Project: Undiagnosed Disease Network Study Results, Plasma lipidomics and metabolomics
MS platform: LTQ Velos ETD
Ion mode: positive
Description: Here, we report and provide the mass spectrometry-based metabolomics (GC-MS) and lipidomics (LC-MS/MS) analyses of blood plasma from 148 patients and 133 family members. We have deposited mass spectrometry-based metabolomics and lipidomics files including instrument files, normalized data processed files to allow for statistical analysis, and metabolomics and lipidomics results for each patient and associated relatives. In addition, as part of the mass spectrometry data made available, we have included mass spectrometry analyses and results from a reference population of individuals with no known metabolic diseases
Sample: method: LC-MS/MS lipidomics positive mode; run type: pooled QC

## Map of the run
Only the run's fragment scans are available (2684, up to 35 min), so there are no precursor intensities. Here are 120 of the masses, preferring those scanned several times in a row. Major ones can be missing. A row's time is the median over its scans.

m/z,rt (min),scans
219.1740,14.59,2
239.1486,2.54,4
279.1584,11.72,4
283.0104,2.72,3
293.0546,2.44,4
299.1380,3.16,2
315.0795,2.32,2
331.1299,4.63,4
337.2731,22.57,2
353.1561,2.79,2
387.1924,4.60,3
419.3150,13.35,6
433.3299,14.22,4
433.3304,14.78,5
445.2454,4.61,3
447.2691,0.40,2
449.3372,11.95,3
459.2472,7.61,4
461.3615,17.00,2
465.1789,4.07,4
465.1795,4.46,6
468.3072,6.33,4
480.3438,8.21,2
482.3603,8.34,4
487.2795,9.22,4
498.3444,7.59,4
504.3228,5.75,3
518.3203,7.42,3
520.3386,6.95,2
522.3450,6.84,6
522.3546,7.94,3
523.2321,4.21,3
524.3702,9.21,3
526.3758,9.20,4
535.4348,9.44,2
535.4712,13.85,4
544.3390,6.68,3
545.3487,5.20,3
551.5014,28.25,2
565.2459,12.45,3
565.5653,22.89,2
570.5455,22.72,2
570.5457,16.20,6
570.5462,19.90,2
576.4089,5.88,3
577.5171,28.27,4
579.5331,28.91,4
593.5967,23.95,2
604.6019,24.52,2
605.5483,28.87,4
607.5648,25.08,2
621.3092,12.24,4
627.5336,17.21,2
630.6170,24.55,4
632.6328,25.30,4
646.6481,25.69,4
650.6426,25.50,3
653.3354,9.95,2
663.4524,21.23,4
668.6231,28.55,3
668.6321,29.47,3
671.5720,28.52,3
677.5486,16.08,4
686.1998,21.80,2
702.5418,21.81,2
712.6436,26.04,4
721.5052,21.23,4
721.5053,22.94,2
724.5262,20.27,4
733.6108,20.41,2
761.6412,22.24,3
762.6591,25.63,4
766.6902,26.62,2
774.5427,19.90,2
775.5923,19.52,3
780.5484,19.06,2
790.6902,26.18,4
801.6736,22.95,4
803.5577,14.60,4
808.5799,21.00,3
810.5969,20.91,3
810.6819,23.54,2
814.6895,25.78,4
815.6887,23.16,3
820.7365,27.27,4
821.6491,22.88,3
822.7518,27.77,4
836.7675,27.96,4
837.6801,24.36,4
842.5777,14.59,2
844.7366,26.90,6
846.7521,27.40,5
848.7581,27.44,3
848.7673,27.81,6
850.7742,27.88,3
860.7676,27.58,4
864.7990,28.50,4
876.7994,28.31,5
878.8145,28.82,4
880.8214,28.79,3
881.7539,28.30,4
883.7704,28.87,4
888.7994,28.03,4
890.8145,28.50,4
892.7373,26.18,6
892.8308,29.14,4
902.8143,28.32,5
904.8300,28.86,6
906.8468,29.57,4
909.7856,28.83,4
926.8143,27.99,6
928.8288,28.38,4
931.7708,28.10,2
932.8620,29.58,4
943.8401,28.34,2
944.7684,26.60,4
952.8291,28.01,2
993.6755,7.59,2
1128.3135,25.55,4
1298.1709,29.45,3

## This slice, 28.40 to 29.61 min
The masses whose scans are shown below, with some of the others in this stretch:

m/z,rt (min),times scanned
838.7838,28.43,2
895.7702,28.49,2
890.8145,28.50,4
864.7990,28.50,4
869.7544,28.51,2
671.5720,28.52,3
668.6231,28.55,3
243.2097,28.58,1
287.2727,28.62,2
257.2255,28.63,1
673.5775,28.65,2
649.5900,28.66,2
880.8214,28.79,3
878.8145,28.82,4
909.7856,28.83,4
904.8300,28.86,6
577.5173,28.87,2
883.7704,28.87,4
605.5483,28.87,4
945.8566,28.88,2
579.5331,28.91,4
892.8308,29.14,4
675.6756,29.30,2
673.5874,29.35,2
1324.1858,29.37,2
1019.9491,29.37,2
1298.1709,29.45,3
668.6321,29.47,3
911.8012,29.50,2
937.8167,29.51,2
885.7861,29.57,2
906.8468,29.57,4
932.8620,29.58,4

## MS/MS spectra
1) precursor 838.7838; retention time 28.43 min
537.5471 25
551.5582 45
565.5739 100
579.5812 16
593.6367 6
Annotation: Best ion formula, uncertain: C52H104NO6+.

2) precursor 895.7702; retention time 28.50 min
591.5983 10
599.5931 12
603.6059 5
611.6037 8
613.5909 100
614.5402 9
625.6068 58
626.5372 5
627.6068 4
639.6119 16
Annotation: C56H104NaO6+; most likely C56H104O6 as [M+Na]+. No structure assigned. Likely class: Glycerolipids. A better scan would help confirm this.

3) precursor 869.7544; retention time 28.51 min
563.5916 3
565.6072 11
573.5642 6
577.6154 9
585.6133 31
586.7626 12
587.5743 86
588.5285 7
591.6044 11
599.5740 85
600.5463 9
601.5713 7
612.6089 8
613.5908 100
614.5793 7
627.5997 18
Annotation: C54H102NaO6+; most likely C54H102O6 as [M+Na]+. No structure assigned. Likely class: Glycerolipids. A better scan would help confirm this.
Peak assignments: 591.6044 C40H79O2+

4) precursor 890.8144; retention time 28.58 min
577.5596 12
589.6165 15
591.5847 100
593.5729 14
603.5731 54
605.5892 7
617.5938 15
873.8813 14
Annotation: Elutes with scan 2, and the two masses fit one molecule, C56H104O6, as [M+Na]+ there and [M+NH4]+ here. That would make the ion C56H108NO6+.

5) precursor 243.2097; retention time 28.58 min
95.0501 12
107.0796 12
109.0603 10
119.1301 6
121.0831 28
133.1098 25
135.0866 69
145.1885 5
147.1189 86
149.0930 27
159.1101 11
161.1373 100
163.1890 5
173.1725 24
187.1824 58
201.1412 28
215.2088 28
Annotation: Composition C18H27+; not identified further. A better scan would help confirm this. Much of the strong signal is not assigned to this ion.

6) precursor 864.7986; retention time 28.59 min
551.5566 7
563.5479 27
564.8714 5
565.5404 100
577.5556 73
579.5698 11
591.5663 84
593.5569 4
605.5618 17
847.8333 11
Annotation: Comes out with scan 3, and the two masses fit one molecule, C54H102O6, as [M+Na]+ there and [M+NH4]+ here. The ion is then C54H106NO6+.
Peak assignments: 577.5556 C38H73O3+; 579.5698 C38H75O3+

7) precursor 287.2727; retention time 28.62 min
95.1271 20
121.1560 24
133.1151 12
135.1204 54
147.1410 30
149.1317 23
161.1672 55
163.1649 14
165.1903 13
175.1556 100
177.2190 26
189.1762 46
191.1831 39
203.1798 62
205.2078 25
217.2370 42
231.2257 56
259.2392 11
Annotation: Composition C21H35+; not identified further. A better scan would help confirm this. Much of the strong signal is not assigned to this ion.

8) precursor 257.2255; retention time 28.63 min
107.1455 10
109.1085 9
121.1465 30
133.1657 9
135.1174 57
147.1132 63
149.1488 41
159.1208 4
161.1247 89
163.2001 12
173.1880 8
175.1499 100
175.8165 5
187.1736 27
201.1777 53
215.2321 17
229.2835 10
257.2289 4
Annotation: Composition C19H29+; not identified further. A better scan would help confirm this. Much of the strong signal is not assigned to this ion.

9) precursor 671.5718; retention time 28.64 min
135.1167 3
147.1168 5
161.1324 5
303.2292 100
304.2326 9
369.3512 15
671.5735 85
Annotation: A weak lead: CE 18:2, C45H76O2, [M+Na]+.
Peak assignments: 147.1168 C11H15+; 161.1324 C12H17+; 303.2292 C18H32NaO2+; 369.3512 C27H45+; 671.5735 precursor

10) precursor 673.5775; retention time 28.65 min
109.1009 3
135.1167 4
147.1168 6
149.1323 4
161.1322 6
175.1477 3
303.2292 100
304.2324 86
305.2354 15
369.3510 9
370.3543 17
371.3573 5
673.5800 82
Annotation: Best ion formula, uncertain: C45H76NaO2+. The selected precursor is its M+2 isotope peak.

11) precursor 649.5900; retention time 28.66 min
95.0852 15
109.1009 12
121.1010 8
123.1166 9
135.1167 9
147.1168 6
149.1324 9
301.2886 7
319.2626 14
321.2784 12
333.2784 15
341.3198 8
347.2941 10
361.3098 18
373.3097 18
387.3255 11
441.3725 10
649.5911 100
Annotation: A weak lead: CE 18:2, C45H76O2, [M+H]+.
Peak assignments: 95.0852 C7H11+; 109.1009 C8H13+; 121.1010 C9H13+; 123.1166 C9H15+; 135.1167 C10H15+; 147.1168 C11H15+; 149.1324 C11H17+; 301.2886 C22H37+; 319.2626 C21H35O2+; 321.2784 C21H37O2+; 333.2784 C22H37O2+; 341.3198 C25H41+; 347.2941 C23H39O2+; 361.3098 C24H41O2+; 373.3097 C25H41O2+; 387.3255 C26H43O2+; 441.3725 C30H49O2+; 649.5911 precursor

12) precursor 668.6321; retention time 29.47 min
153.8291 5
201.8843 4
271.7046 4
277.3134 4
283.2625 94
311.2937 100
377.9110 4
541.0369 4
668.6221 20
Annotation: [M+NH4]+ of CE 18:1, C45H78O2. A better scan would help confirm this.
Peak assignments: 283.2625 C18H35O2+; 311.2937 C20H39O2+

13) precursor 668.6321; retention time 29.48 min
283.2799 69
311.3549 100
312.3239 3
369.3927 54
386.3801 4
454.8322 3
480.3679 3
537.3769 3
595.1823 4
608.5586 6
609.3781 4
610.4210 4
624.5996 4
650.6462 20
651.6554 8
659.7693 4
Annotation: Composition C45H82NO2+; not identified further. A better scan would help confirm this.

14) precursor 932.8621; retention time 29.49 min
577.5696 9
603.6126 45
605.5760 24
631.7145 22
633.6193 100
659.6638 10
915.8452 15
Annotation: Best ion formula, uncertain: C59H114NO6+.

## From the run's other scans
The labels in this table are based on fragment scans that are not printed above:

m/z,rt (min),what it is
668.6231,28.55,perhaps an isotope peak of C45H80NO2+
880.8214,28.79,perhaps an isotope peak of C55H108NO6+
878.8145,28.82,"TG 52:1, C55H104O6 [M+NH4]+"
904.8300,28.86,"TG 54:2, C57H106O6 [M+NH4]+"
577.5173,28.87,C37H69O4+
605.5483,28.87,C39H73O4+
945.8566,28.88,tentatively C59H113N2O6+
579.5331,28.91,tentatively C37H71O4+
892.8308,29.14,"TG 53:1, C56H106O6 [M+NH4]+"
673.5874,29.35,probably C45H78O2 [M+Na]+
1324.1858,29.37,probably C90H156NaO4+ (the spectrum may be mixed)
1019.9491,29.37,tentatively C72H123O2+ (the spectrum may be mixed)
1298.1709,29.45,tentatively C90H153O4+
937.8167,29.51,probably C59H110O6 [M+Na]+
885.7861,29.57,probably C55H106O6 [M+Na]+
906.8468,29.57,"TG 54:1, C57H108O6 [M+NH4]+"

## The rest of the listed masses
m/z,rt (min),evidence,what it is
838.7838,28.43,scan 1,tentatively C52H104NO6+
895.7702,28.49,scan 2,probably C56H104O6 [M+Na]+
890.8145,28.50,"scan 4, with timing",probably [M+NH4]+ of the molecule that gives 895.7702 (C56H104O6)
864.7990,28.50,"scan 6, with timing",probably [M+NH4]+ of the molecule that gives 869.7544 (C54H102O6)
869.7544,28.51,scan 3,probably C54H102O6 [M+Na]+
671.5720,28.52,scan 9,"tentatively CE 18:2, C45H76O2 [M+Na]+"
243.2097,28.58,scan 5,probably C18H27+ (the spectrum may be mixed)
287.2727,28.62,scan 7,probably C21H35+ (the spectrum may be mixed)
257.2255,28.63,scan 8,probably C19H29+ (the spectrum may be mixed)
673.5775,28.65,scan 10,perhaps an isotope peak of C45H76NaO2+
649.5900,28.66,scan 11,"tentatively CE 18:2, C45H76O2 [M+H]+"
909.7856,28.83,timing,probably [M+Na]+ of the molecule that gives 904.8300 (TG 54:2)
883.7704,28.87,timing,probably [M+Na]+ of the molecule that gives 878.8145 (TG 52:1)
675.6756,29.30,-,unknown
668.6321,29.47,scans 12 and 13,"likely CE 18:1, C45H78O2 [M+NH4]+"
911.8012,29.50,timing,probably [M+Na]+ of the molecule that gives 906.8468 (TG 54:1)
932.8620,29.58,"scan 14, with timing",probably [M+NH4]+ of the molecule that gives 937.8167 (C59H110O6)

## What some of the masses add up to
- At 28.49 min, 2 masses probably come from one molecule, C56H104O6: 895.7702 [M+Na]+ and 890.8145 [M+NH4]+.
- At 28.51 min, 2 masses probably come from one molecule, C54H102O6: 869.7544 [M+Na]+ and 864.7990 [M+NH4]+.
- At 28.82 min, 2 masses probably come from one molecule, TG 52:1 (C55H104O6): 878.8145 [M+NH4]+ and 883.7704 [M+Na]+.
- At 28.86 min, 2 masses probably come from one molecule, TG 54:2 (C57H106O6): 904.8300 [M+NH4]+ and 909.7856 [M+Na]+.
- At 29.51 min, 2 masses probably come from one molecule, C59H110O6: 937.8167 [M+Na]+ and 932.8620 [M+NH4]+.
- At 29.57 min, 2 masses probably come from one molecule, TG 54:1 (C57H108O6): 906.8468 [M+NH4]+ and 911.8012 [M+Na]+.